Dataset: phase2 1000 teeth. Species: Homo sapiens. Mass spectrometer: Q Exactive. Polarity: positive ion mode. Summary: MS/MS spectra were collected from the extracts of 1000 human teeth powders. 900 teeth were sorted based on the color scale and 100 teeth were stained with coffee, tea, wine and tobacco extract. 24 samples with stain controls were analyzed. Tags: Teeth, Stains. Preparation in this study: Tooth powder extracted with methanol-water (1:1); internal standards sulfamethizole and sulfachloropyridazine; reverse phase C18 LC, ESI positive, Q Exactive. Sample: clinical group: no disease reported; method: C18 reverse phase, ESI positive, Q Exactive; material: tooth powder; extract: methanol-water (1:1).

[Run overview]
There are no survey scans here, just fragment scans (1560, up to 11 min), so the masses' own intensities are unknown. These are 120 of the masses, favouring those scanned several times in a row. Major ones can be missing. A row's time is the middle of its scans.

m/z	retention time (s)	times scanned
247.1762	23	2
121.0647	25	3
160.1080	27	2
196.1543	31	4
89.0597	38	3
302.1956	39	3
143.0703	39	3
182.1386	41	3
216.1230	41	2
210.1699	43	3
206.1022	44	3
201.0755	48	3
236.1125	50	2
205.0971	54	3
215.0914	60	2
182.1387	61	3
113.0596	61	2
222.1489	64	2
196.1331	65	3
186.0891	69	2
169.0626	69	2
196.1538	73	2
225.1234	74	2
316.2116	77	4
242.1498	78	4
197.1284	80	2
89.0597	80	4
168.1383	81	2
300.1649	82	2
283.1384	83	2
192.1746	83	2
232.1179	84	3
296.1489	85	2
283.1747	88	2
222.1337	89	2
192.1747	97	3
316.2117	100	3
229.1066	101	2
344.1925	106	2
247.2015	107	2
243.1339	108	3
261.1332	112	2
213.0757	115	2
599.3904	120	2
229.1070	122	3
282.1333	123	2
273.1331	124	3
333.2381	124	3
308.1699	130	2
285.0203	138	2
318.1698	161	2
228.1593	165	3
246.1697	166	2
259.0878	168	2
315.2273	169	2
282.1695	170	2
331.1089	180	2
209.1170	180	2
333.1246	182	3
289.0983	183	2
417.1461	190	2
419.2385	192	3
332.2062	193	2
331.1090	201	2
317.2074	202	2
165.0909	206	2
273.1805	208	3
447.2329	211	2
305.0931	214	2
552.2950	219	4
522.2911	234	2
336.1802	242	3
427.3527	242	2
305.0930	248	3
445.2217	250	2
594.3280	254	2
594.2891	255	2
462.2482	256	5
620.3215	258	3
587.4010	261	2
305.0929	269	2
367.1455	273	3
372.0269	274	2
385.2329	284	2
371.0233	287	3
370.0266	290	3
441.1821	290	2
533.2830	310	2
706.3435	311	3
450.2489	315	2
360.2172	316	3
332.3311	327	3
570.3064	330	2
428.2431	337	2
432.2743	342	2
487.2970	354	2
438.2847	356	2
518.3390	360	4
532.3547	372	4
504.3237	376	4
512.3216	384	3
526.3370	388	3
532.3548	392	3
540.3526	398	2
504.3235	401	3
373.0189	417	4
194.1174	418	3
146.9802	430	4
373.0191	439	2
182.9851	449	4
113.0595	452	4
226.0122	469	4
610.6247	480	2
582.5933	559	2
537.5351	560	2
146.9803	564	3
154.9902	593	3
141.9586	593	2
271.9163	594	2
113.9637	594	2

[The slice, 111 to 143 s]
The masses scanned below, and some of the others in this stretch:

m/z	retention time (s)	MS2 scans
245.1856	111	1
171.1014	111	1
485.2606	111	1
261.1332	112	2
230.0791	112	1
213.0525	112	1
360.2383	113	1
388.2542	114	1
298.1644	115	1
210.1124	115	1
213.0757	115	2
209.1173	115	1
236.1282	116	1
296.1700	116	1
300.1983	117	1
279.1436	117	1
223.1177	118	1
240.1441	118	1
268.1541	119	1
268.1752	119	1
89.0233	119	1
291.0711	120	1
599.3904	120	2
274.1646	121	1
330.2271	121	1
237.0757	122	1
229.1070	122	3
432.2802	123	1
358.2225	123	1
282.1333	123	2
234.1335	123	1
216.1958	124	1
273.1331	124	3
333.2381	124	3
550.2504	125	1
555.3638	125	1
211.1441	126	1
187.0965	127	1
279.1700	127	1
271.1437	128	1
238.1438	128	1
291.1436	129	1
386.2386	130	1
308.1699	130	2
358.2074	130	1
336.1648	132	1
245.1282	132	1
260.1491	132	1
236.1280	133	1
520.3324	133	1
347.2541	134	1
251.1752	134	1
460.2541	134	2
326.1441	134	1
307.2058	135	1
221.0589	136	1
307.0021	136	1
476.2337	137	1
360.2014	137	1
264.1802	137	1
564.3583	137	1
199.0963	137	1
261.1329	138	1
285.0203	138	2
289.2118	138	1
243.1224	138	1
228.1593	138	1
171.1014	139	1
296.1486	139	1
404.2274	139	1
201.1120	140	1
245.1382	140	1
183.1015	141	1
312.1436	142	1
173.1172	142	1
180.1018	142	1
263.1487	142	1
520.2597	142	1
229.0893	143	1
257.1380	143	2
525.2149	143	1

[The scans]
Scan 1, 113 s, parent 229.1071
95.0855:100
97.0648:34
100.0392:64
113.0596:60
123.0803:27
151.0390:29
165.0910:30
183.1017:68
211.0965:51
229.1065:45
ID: Ion C11H17O5+, likely [M+H]+ of C11H16O5; structure open. (p = 0.89).
Peaks:
m/z 229.1065 precursor
m/z 211.0965 C11H15O4+ (H2O lost)
m/z 183.1017 C10H15O3+ (CH2O2 lost)
m/z 165.0910 C10H13O2+ (CH2O2 + H2O lost)
m/z 151.0390 C8H7O3+
m/z 123.0803 C8H11O+
m/z 113.0596 C6H9O2+
m/z 97.0648 C6H9O+
m/z 95.0855 C7H11+

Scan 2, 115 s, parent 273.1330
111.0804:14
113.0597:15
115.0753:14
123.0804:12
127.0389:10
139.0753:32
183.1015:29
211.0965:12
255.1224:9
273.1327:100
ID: Tentative composition C13H21O6+. (p = 0.88).
Peaks:
m/z 273.1327 precursor
m/z 255.1224 C13H19O5+ (H2O lost)
m/z 211.0965 C11H15O4+ (C2H6O2 lost)
m/z 183.1015 C10H15O3+ (C3H6O3 lost)
m/z 139.0753 C8H11O2+
m/z 127.0389 C6H7O3+
m/z 123.0804 C8H11O+
m/z 115.0753 C6H11O2+
m/z 113.0597 C6H9O2+
m/z 111.0804 C7H11O+

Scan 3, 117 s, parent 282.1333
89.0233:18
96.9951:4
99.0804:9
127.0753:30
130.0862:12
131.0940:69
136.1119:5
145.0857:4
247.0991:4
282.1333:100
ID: Tentative composition C14H20NO5+. (p = 0.79).
Peaks:
m/z 282.1333 precursor
m/z 145.0857 C7H13O3+
m/z 136.1119 C9H14N+
m/z 130.0862 C6H12NO2+
m/z 127.0753 C7H11O2+
m/z 99.0804 C6H11O+
m/z 89.0233 C3H5O3+

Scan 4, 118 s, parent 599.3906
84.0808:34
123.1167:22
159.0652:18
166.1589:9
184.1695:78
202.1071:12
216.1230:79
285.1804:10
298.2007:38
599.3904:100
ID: Tentative composition C31H55N2O9+. (p = 0.67).
Peaks:
m/z 599.3904 precursor
m/z 298.2007 C16H28NO4+
m/z 285.1804 C14H25N2O4+
m/z 216.1230 C10H18NO4+
m/z 202.1071 C9H16NO4+
m/z 184.1695 C11H22NO+
m/z 166.1589 C11H20N+
m/z 159.0652 C7H11O4+
m/z 123.1167 C9H15+
m/z 84.0808 C5H10N+

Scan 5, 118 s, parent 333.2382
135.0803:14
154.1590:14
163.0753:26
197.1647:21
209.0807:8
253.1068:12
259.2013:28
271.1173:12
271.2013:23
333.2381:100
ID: Ion C16H33N2O5+, likely [M+H]+ of C16H32N2O5; structure open. (p = 0.88). Class: Carboxylic acids and derivatives. This scan alone may not settle the call.
Peaks:
m/z 333.2381 precursor
m/z 271.2013 C14H27N2O3+ (C2H6O2 lost)
m/z 259.2013 C13H27N2O3+ (C3H6O2 lost)
m/z 197.1647 C11H21N2O+
m/z 163.0753 C10H11O2+
m/z 154.1590 C10H20N+
m/z 135.0803 C9H11O+

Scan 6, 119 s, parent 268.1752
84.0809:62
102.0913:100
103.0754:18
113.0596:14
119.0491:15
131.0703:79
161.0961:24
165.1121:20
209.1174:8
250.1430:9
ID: Tentative composition C11H26NO6+. (p = 0.81).
Peaks:
m/z 165.1121 C7H17O4+
m/z 131.0703 C6H11O3+
m/z 119.0491 C8H7O+
m/z 113.0596 C6H9O2+
m/z 103.0754 C5H11O2+
m/z 102.0913 C5H12NO+
m/z 84.0809 C5H10N+

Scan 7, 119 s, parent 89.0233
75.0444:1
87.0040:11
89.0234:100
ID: Tentative composition C3H5O3+. Possibly formed in the source.

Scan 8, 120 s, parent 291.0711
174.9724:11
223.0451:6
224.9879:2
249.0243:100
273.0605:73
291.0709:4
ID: Formula C11H14O9 ([M+H]+), rings plus double bonds: 5. No structure assigned.
Peaks:
m/z 291.0709 precursor
m/z 273.0605 C11H13O8+ (H2O lost)
m/z 249.0243 C8H9O9+ (C3H6 lost)
m/z 223.0451 C7H11O8+ (C4H4O lost)

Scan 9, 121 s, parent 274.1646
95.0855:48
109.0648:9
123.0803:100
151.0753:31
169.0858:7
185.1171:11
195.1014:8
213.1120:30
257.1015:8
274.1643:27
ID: Ion formula C13H24NO5+; adduct and structure open. (p = 0.99).
Peaks:
m/z 274.1643 precursor
m/z 213.1120 C11H17O4+ (C2H7NO lost)
m/z 195.1014 C11H15O3+
m/z 185.1171 C10H17O3+ (C3H7NO2 lost)
m/z 169.0858 C9H13O3+
m/z 123.0803 C8H11O+
m/z 109.0648 C7H9O+
m/z 95.0855 C7H11+

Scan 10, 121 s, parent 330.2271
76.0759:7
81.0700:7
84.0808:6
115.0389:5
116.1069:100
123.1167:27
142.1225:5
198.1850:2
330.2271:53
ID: Ion C17H32NO5+, likely [M+H]+ of C17H31NO5; structure open. (p = 0.97). Class: Fatty Acyls.
Peaks:
m/z 330.2271 precursor
m/z 142.1225 C8H16NO+
m/z 123.1167 C9H15+
m/z 116.1069 C6H14NO+
m/z 115.0389 C5H7O3+
m/z 84.0808 C5H10N+
m/z 81.0700 C6H9+
m/z 76.0759 C3H10NO+
Possible structures for C17H31NO5 [M+H]+ (probability):
0.09 COCCN1C(C)(C)CC(OC(=O)CCCC(=O)O)CC1(C)C (in silico)
0.06 COCCN1C(C)(C)CC(OC(=O)CCC(=O)OC)CC1(C)C (in silico)
0.85 something else

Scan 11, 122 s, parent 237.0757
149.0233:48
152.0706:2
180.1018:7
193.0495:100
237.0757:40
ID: Ion formula C12H13O5+; adduct and structure open. (p = 0.97).
Peaks:
m/z 237.0757 precursor
m/z 193.0495 C10H9O4+ (C2H4O lost)
m/z 149.0233 C8H5O3+ (C4H8O2 lost)
Possible structures (probability):
0.25 Bis(2-Hydroxyethyl) terephthalate, O=C(OCCO)c1ccc(C(=O)OCCO)cc1 as [M+H-H2O]+
0.08 O=C1OCCOCCOC(=O)c2ccccc21 as [M+H]+
0.07 O=C1OCCOCCOC(=O)c2cccc1c2 as [M+H]+
0.07 O=C1OCCOCCOC(=O)c2ccc1cc2 as [M+H]+
0.53 something else

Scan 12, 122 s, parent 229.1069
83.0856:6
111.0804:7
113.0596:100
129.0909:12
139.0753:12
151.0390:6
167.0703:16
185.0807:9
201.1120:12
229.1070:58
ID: Ion formula C11H17O5+; adduct and structure open. (p = 0.94).
Peaks:
m/z 229.1070 precursor
m/z 201.1120 C10H17O4+ (CO lost)
m/z 185.0807 C9H13O4+ (C2H4O lost)
m/z 167.0703 C9H11O3+ (C2H6O2 lost)
m/z 151.0390 C8H7O3+
m/z 139.0753 C8H11O2+ (C3H6O3 lost)
m/z 129.0909 C7H13O2+
m/z 113.0596 C6H9O2+
m/z 111.0804 C7H11O+
m/z 83.0856 C6H11+

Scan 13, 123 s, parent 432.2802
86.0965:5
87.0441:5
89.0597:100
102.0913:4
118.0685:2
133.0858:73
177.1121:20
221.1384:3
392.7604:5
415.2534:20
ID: [M+NH4]+ of C18H38O10, probably Nonaethylene glycol, OCCOCCOCCOCCOCCOCCOCCOCCOCCO. (p = 0.88). Class: Organooxygen compounds.
Peaks:
m/z 415.2534 C18H39O10+ (NH3 lost)
m/z 177.1121 C8H17O4+
m/z 133.0858 C6H13O3+
m/z 89.0597 C4H9O2+
m/z 87.0441 C4H7O2+
Possible structures for C18H38O10 [M+NH4]+ (probability):
0.88 Nonaethylene glycol, OCCOCCOCCOCCOCCOCCOCCOCCOCCO
0.12 something else

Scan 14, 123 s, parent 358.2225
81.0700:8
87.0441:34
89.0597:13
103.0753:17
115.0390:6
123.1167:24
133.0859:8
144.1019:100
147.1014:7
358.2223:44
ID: Ion formula C18H32NO6+; adduct and structure open. (p = 0.91).
Peaks:
m/z 358.2223 precursor
m/z 147.1014 C7H15O3+
m/z 144.1019 C7H14NO2+
m/z 133.0859 C6H13O3+
m/z 123.1167 C9H15+
m/z 115.0390 C5H7O3+
m/z 103.0753 C5H11O2+
m/z 89.0597 C4H9O2+
m/z 87.0441 C4H7O2+
m/z 81.0700 C6H9+

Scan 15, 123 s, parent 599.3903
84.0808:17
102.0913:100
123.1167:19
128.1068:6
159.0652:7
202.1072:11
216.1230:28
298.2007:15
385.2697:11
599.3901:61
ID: Small ions: 159.0652 C7H11O4+, 128.1068 C7H14NO+, 123.1167 C9H15+, 102.0913 C5H12NO+, 84.0808 C5H10N+. Often a marker: 84.0808 (lysine or pipecolate immonium); isomers are possible. Formula candidates: C31H55N2O9+ 0.49.

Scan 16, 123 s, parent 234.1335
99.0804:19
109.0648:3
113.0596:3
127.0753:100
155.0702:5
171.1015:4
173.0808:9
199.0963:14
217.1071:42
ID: Ion C10H20NO5+, likely [M+NH4]+ of C10H16O5; structure open. (p = 0.96).
Peaks:
m/z 217.1071 C10H17O5+ (NH3 lost)
m/z 199.0963 C10H15O4+ (H2O + NH3 lost)
m/z 173.0808 C8H13O4+ (C2H7NO lost)
m/z 171.1015 C9H15O3+ (CH5NO2 lost)
m/z 155.0702 C8H11O3+
m/z 127.0753 C7H11O2+
m/z 99.0804 C6H11O+

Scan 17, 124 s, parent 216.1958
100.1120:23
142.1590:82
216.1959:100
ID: Ion C12H26NO2+, likely [M+H]+ of C12H25NO2; structure open. (p = 0.99). Class: Carboxylic acids and derivatives.
Peaks:
m/z 216.1959 precursor
m/z 142.1590 C9H20N+ (C3H6O2 lost)
m/z 100.1120 C6H14N+
Possible structures for C12H25NO2 [M+H]+ (probability):
0.10 3-(dibutylamino)-2-methylpropanoic acid, CCCCN(CCCC)CC(C)C(=O)O
0.05 methyl 3-(dibutylamino)propanoate, CCCCN(CCCC)CCC(=O)OC
0.85 something else

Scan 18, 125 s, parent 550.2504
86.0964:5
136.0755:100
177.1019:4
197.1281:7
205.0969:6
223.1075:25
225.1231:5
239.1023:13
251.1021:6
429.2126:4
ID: Ion C25H36N5O9+, likely [M+H]+ of C25H35N5O9; structure open. (p = 0.99). Class: Polypeptides.
Peaks:
m/z 251.1021 C12H15N2O4+
m/z 239.1023 C11H15N2O4+
m/z 225.1231 C11H17N2O3+
m/z 223.1075 C11H15N2O3+
m/z 205.0969 C11H13N2O2+
m/z 197.1281 C10H17N2O2+
m/z 136.0755 C8H10NO+
m/z 86.0964 C5H12N+
Possible structures for C25H35N5O9 [M+H]+ (probability):
0.12 CC(C)CC(NC(=O)C1CCC(=O)N1)C(=O)NC(CO)C(=O)NC(Cc1ccc(O)cc1)C(=O)NCC(=O)O (in silico)
0.04 CCC(C)C(NC(=O)C1CCC(=O)N1)C(=O)NC(CO)C(=O)NC(Cc1ccc(O)cc1)C(=O)NCC(=O)O (in silico)
0.84 something else

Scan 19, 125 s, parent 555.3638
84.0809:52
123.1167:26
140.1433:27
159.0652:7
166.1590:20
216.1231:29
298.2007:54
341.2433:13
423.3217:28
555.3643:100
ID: Tentative composition C29H51N2O8+. (p = 0.55).
Peaks:
m/z 555.3643 precursor
m/z 423.3217 C24H43N2O4+
m/z 341.2433 C18H33N2O4+
m/z 298.2007 C16H28NO4+
m/z 216.1231 C10H18NO4+
m/z 166.1590 C11H20N+
m/z 159.0652 C7H11O4+
m/z 140.1433 C9H18N+
m/z 123.1167 C9H15+
m/z 84.0809 C5H10N+

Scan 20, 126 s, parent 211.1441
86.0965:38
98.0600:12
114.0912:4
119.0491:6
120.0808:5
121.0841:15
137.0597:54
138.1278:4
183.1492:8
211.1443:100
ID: Ion C11H19N2O2+, likely [M+H]+ of C11H18N2O2; structure open. (p = 0.94).
Peaks:
m/z 211.1443 precursor
m/z 183.1492 C10H19N2O+ (CO lost)
m/z 138.1278 C9H16N+ (C2H3NO2 lost)
m/z 137.0597 C8H9O2+ (C3H10N2 lost)
m/z 120.0808 C8H10N+ (C3H9NO2 lost)
m/z 119.0491 C8H7O+
m/z 114.0912 C6H12NO+ (C5H7NO lost)
m/z 98.0600 C5H8NO+
m/z 86.0965 C5H12N+

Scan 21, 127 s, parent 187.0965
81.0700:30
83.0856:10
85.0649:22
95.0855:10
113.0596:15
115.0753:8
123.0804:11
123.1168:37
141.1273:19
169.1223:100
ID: Ion formula C9H15O4+; adduct and structure open.

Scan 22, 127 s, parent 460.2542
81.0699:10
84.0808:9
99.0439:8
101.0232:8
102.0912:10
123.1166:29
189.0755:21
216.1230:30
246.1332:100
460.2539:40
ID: Ion C22H38NO9+, likely [M+H]+ of C22H37NO9; structure open. (p = 0.87).
Peaks:
m/z 460.2539 precursor
m/z 246.1332 C11H20NO5+
m/z 216.1230 C10H18NO4+
m/z 189.0755 C8H13O5+
m/z 123.1166 C9H15+
m/z 102.0912 C5H12NO+
m/z 101.0232 C4H5O3+
m/z 99.0439 C5H7O2+
m/z 84.0808 C5H10N+
m/z 81.0699 C6H9+
Possible structures for C22H37NO9 [M+H]+ (probability):
0.20 COC(=O)CCC(=O)OC1CC(C)(C)N(CCOC(=O)CCC(=O)OCCO)C(C)(C)C1 (in silico)
0.80 something else

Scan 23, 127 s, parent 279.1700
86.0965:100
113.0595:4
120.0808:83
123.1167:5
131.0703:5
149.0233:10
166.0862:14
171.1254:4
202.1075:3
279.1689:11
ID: Tentatively H-Leu-Phe-OH, CC(C)CC(N)C(=O)NC(Cc1ccccc1)C(=O)O or a related isomer (C15H22N2O3, [M+H]+). (p = 0.51). Class: Carboxylic acids and derivatives.
Peaks:
m/z 279.1689 precursor
m/z 166.0862 C9H12NO2+
m/z 149.0233 C8H5O3+
m/z 131.0703 C6H11O3+
m/z 123.1167 C9H15+
m/z 120.0808 C8H10N+
m/z 86.0965 C5H12N+

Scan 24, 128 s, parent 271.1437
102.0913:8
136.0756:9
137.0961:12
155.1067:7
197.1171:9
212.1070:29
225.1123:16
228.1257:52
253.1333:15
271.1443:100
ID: Ion C16H19N2O2+, likely [M+H]+ of C16H18N2O2; structure open. (p = 0.91).
Peaks:
m/z 271.1443 precursor
m/z 253.1333 C16H17N2O+ (H2O lost)
m/z 228.1257 C14H16N2O+•
m/z 212.1070 C14H14NO+ (C2H5NO lost)
m/z 155.1067 C9H15O2+
m/z 137.0961 C9H13O+
m/z 136.0756 C8H10NO+
m/z 102.0913 C5H12NO+

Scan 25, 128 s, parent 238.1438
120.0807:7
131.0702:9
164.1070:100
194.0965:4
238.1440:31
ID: Ion C13H20NO3+, likely [M+H]+ of C13H19NO3; structure open. (p = 0.95).
Peaks:
m/z 238.1440 precursor
m/z 164.1070 C10H14NO+ (C3H6O2 lost)
m/z 131.0702 C6H11O3+
m/z 120.0807 C8H10N+

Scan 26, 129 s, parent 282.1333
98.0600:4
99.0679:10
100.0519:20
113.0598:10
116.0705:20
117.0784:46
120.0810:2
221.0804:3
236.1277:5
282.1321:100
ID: Ion C14H20NO5+, likely [M+H]+ of C14H19NO5; structure open. (p = 0.72).
Peaks:
m/z 282.1321 precursor
m/z 236.1277 C13H18NO3+ (CH2O2 lost)
m/z 221.0804 C12H13O4+ (C2H7NO lost)
m/z 120.0810 C8H10N+
m/z 116.0705 C5H10NO2+
m/z 113.0598 C6H9O2+
m/z 98.0600 C5H8NO+

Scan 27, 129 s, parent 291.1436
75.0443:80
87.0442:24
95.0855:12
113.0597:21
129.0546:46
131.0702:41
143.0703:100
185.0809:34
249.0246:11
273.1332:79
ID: Ion C13H23O7+, likely [M+H]+ of C13H22O7; structure open. (p = 0.90).
Peaks:
m/z 273.1332 C13H21O6+ (H2O lost)
m/z 185.0809 C9H13O4+
m/z 143.0703 C7H11O3+
m/z 131.0702 C6H11O3+
m/z 129.0546 C6H9O3+
m/z 113.0597 C6H9O2+
m/z 95.0855 C7H11+
m/z 87.0442 C4H7O2+
m/z 75.0443 C3H7O2+
Possible structures for C13H22O7 [M+H]+ (probability):
0.07 C=C(C)C(=O)OCC(O)COCC(O)COCC1CO1
0.05 2,3,4-tris(oxiran-2-ylmethoxy)butan-1-ol, OCC(OCC1CO1)C(COCC1CO1)OCC1CO1
0.88 something else

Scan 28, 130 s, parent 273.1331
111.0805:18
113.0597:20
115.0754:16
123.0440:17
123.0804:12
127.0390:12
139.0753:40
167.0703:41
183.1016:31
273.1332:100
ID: Tentative composition C13H21O6+. (p = 0.88).
Peaks:
m/z 273.1332 precursor
m/z 183.1016 C10H15O3+ (C3H6O3 lost)
m/z 167.0703 C9H11O3+
m/z 139.0753 C8H11O2+
m/z 127.0390 C6H7O3+
m/z 123.0804 C8H11O+
m/z 123.0440 C7H7O2+
m/z 115.0754 C6H11O2+
m/z 113.0597 C6H9O2+
m/z 111.0805 C7H11O+

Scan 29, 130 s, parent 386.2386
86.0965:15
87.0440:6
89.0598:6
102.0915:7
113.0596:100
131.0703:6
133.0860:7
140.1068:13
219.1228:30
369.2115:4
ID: Ion C16H36NO9+, likely [M+NH4]+ of C16H32O9; structure open. (p = 0.89).
Peaks:
m/z 133.0860 C6H13O3+
m/z 131.0703 C6H11O3+
m/z 113.0596 C6H9O2+
m/z 89.0598 C4H9O2+
m/z 87.0440 C4H7O2+

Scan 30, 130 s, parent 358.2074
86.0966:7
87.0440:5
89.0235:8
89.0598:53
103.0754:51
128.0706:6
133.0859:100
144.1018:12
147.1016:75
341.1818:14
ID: Neutral losses: NH3 to 341.1818. Formula candidates: C14H32NO9+ 0.76. Assuming C14H32NO9+: assigned product ions: 341.1818 C14H29O9+, 147.1016 C7H15O3+, 133.0859 C6H13O3+, 103.0754 C5H11O2+, 89.0598 C4H9O2+, 89.0235 C3H5O3+, 87.0440 C4H7O2+.

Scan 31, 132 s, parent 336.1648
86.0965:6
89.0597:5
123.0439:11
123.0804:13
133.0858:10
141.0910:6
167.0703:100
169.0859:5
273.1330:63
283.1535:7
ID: Ion formula C14H26NO8+; adduct and structure open. (p = 0.96).
Peaks:
m/z 273.1330 C13H21O6+ (CH5NO2 lost)
m/z 169.0859 C9H13O3+
m/z 167.0703 C9H11O3+
m/z 141.0910 C8H13O2+
m/z 133.0858 C6H13O3+
m/z 123.0804 C8H11O+
m/z 123.0439 C7H7O2+
m/z 89.0597 C4H9O2+

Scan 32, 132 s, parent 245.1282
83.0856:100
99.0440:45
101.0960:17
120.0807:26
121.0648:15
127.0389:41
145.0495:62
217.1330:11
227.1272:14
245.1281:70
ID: Ion C14H17N2O2+, likely [M+H]+ of C14H16N2O2; structure open. (p = 0.85).
Peaks:
m/z 245.1281 precursor
m/z 217.1330 C13H17N2O+ (CO lost)
m/z 121.0648 C8H9O+
m/z 120.0807 C8H10N+
m/z 101.0960 C6H13O+
m/z 99.0440 C5H7O2+
m/z 83.0856 C6H11+

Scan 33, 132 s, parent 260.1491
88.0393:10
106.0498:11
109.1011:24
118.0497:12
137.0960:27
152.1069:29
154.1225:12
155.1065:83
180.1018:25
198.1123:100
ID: Ion formula C12H22NO5+; adduct and structure open. (p = 1.00).
Peaks:
m/z 198.1123 C10H16NO3+ (C2H6O2 lost)
m/z 180.1018 C10H14NO2+
m/z 155.1065 C9H15O2+
m/z 154.1225 C9H16NO+
m/z 152.1069 C9H14NO+
m/z 137.0960 C9H13O+
m/z 118.0497 C4H8NO3+
m/z 109.1011 C8H13+
m/z 106.0498 C3H8NO3+
m/z 88.0393 C3H6NO2+

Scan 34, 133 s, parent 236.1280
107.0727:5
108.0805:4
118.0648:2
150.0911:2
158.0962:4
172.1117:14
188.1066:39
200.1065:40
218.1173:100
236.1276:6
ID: Ion C13H18NO3+, likely [M+H]+ of C13H17NO3; structure open. (p = 0.94).
Peaks:
m/z 236.1276 precursor
m/z 218.1173 C13H16NO2+ (H2O lost)
m/z 200.1065 C13H14NO+ (2 H2O lost)
m/z 188.1066 C12H14NO+ (CH4O2 lost)
m/z 172.1117 C12H14N+ (CH2O2 + H2O lost)

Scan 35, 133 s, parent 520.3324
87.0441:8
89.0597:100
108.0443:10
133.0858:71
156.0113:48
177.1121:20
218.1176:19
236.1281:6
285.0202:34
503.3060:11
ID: [M+NH4]+ of C22H46O12, probably undecaethylene glycol, OCCOCCOCCOCCOCCOCCOCCOCCOCCOCCOCCO. (p = 0.90). Class: Organooxygen compounds.
Peaks:
m/z 503.3060 C22H47O12+ (NH3 lost)
m/z 236.1281 C13H18NO3+
m/z 218.1176 C13H16NO2+
m/z 177.1121 C8H17O4+
m/z 133.0858 C6H13O3+
m/z 89.0597 C4H9O2+
m/z 87.0441 C4H7O2+
Possible structures for C22H46O12 [M+NH4]+ (probability):
0.90 undecaethylene glycol, OCCOCCOCCOCCOCCOCCOCCOCCOCCOCCOCCO
0.10 something else

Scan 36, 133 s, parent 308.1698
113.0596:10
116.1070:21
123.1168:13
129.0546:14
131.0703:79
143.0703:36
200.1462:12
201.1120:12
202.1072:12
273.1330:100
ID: Appears at about the same time as scan 27, and the two masses fit one molecule, C13H22O7, as [M+H]+ there and [M+NH4]+ here. So this ion is probably C13H26NO7+.
Peaks:
m/z 273.1330 C13H21O6+ (H2O + NH3 lost)
m/z 202.1072 C9H16NO4+
m/z 201.1120 C10H17O4+
m/z 143.0703 C7H11O3+
m/z 131.0703 C6H11O3+
m/z 129.0546 C6H9O3+
m/z 123.1168 C9H15+
m/z 113.0596 C6H9O2+

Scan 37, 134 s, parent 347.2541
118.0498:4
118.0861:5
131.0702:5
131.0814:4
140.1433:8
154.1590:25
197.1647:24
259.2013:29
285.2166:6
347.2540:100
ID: Ion C17H35N2O5+, likely [M+H]+ of C17H34N2O5; structure open. This scan alone may not settle the call. (p = 0.74).
Peaks:
m/z 347.2540 precursor
m/z 285.2166 C15H29N2O3+ (C2H6O2 lost)
m/z 259.2013 C13H27N2O3+ (C4H8O2 lost)
m/z 197.1647 C11H21N2O+
m/z 154.1590 C10H20N+
m/z 140.1433 C9H18N+
m/z 131.0814 C5H11N2O2+
m/z 131.0702 C6H11O3+
m/z 118.0861 C5H12NO2+
m/z 118.0498 C4H8NO3+

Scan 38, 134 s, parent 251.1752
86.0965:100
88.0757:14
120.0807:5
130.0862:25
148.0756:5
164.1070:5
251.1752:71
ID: Level 2: Lidocaine-N-Oxide | C14H22N2O2 | [M+H]+ | CC[N+]([O-])(CC)CC(=O)Nc1c(C)cccc1C.
Peaks:
m/z 251.1752 precursor
m/z 164.1070 C10H14NO+ (C4H9NO lost)
m/z 148.0756 C9H10NO+
m/z 130.0862 C6H12NO2+
m/z 120.0807 C8H10N+
m/z 88.0757 C4H10NO+
m/z 86.0965 C5H12N+

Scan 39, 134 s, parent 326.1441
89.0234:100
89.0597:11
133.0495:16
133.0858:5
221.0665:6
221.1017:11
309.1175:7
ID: [M+NH4]+ of C12H20O9; best candidate, uncertain: 1,3,6,9,11,14,17-heptaoxacyclononadecane-2,10-dione, O=C1OCCOCCOCCOC(=O)OCCOCCO1. (p = 0.69). Class: Organic carbonic acids and derivatives.
Peaks:
m/z 309.1175 C12H21O9+ (NH3 lost)
m/z 221.1017 C9H17O6+
m/z 221.0665 C8H13O7+
m/z 133.0858 C6H13O3+
m/z 133.0495 C5H9O4+
m/z 89.0597 C4H9O2+
m/z 89.0234 C3H5O3+
Possible structures for C12H20O9 [M+NH4]+ (probability):
0.69 1,3,6,9,11,14,17-heptaoxacyclononadecane-2,10-dione, O=C1OCCOCCOCCOC(=O)OCCOCCO1
0.13 1,3,6,8,11,14,17-heptaoxacyclononadecane-2,7-dione, O=C1OCCOCCOCCOCCOC(=O)OCCO1
0.18 something else

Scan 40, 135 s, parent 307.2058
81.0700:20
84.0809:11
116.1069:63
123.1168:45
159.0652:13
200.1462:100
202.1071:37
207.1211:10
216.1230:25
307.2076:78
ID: Small ions: 123.1168 C9H15+, 116.1069 C6H14NO+, 84.0809 C5H10N+, 81.0700 C6H9+.

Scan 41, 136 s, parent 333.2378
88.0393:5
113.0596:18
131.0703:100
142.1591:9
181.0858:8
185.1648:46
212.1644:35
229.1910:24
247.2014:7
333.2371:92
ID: Ion C16H33N2O5+, likely [M+H]+ of C16H32N2O5; structure open. (p = 0.92).
Peaks:
m/z 333.2371 precursor
m/z 247.2014 C12H27N2O3+ (C4H6O2 lost)
m/z 229.1910 C12H25N2O2+
m/z 212.1644 C12H22NO2+
m/z 185.1648 C10H21N2O+
m/z 181.0858 C10H13O3+
m/z 142.1591 C9H20N+
m/z 131.0703 C6H11O3+
m/z 113.0596 C6H9O2+
m/z 88.0393 C3H6NO2+

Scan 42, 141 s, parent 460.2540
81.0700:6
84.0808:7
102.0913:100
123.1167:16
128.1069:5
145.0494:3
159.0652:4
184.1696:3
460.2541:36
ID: Tentative composition C22H38NO9+. This scan alone may not settle the call. (p = 0.75).
Peaks:
m/z 460.2541 precursor
m/z 159.0652 C7H11O4+
m/z 128.1069 C7H14NO+
m/z 123.1167 C9H15+
m/z 102.0913 C5H12NO+
m/z 84.0808 C5H10N+
m/z 81.0700 C6H9+

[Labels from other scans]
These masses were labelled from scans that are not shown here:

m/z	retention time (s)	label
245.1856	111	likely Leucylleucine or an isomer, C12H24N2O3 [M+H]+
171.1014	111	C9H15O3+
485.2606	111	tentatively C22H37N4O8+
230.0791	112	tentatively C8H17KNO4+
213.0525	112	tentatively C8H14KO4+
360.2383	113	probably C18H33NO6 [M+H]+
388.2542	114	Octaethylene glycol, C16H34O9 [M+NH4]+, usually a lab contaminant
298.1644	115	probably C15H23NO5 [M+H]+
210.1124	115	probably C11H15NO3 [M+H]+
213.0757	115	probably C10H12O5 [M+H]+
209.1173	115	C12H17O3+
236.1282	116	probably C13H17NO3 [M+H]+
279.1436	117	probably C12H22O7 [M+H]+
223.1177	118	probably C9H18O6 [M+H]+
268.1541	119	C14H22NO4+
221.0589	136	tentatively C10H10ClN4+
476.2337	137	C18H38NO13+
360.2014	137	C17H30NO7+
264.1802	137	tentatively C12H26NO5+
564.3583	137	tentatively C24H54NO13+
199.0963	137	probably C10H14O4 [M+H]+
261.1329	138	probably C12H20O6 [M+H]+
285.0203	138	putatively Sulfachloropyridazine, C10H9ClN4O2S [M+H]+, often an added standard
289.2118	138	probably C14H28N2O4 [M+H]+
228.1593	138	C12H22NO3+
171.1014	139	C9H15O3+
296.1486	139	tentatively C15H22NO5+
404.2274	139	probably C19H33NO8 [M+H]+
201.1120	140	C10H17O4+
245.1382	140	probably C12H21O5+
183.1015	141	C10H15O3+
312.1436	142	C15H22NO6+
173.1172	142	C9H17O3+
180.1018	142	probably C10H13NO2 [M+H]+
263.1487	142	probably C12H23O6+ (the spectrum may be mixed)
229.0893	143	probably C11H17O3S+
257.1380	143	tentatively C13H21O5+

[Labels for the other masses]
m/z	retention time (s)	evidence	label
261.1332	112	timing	probably [M+H-H2O]+ of the molecule that gives 279.1436 (C12H22O7)
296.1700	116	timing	probably [M+NH4]+ of the molecule that gives 279.1436 (C12H22O7)
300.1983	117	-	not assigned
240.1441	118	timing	probably [M+NH4]+ of the molecule that gives 223.1177 (C9H18O6)
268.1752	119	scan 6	tentatively C11H26NO6+
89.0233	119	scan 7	tentatively C3H5O3+
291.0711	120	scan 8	probably C11H14O9 [M+H]+
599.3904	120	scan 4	tentatively C31H55N2O9+
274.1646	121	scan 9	C13H24NO5+
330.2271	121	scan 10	probably C17H31NO5 [M+H]+
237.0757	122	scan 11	C12H13O5+
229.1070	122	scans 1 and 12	probably C11H16O5 [M+H]+
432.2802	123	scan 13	likely Nonaethylene glycol, C18H38O10 [M+NH4]+, usually a lab contaminant
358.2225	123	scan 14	C18H32NO6+
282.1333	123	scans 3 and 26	probably C14H19NO5 [M+H]+
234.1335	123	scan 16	probably C10H16O5 [M+NH4]+
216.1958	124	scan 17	probably C12H25NO2 [M+H]+
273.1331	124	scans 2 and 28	tentatively C13H21O6+
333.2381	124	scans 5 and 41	probably C16H32N2O5 [M+H]+
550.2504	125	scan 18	probably C25H35N5O9 [M+H]+
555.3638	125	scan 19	tentatively C29H51N2O8+
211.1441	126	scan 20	probably C11H18N2O2 [M+H]+
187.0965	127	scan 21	probably C9H15O4+
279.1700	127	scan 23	tentatively H-Leu-Phe-OH or an isomer, C15H22N2O3 [M+H]+
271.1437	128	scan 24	probably C16H18N2O2 [M+H]+
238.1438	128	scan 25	probably C13H19NO3 [M+H]+
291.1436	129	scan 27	probably C13H22O7 [M+H]+
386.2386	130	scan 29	probably C16H32O9 [M+NH4]+
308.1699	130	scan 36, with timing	probably [M+NH4]+ of the molecule that gives 291.1436 (C13H22O7)
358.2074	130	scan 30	not assigned
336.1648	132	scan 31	C14H26NO8+
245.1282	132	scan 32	probably C14H16N2O2 [M+H]+
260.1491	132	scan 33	C12H22NO5+
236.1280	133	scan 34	probably C13H17NO3 [M+H]+
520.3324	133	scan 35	likely undecaethylene glycol, C22H46O12 [M+NH4]+, usually a lab contaminant
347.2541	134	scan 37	probably C17H34N2O5 [M+H]+
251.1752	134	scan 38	putatively Lidocaine-N-Oxide, C14H22N2O2 [M+H]+
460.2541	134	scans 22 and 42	probably C22H37NO9 [M+H]+
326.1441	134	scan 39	tentatively 1,3,6,9,11,14,17-heptaoxacyclononadecane-2,10-dione, C12H20O9 [M+NH4]+
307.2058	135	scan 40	not assigned
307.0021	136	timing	probably [M+Na]+ of the molecule that gives 285.0203 (putatively Sulfachloropyridazine), often an added standard
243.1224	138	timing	probably [M+H-H2O]+ of the molecule that gives 261.1329 (C12H20O6)
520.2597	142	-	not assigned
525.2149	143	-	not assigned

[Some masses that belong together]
- At 117 s, 3 masses probably come from one molecule, C12H22O7: 279.1436 [M+H]+, 296.1700 [M+NH4]+ and 261.1332 [M+H-H2O]+.
- At 118 s, 2 masses probably come from one molecule, C9H18O6: 223.1177 [M+H]+ and 240.1441 [M+NH4]+.
- At 129 s, 2 masses probably come from one molecule, C13H22O7: 291.1436 [M+H]+ and 308.1699 [M+NH4]+.
- At 138 s, 2 masses probably come from one molecule, C12H20O6: 261.1329 [M+H]+ and 243.1224 [M+H-H2O]+.
- At 138 s, 2 masses probably come from one molecule, putatively Sulfachloropyridazine (C10H9ClN4O2S), often an added standard: 285.0203 [M+H]+ and 307.0021 [M+Na]+.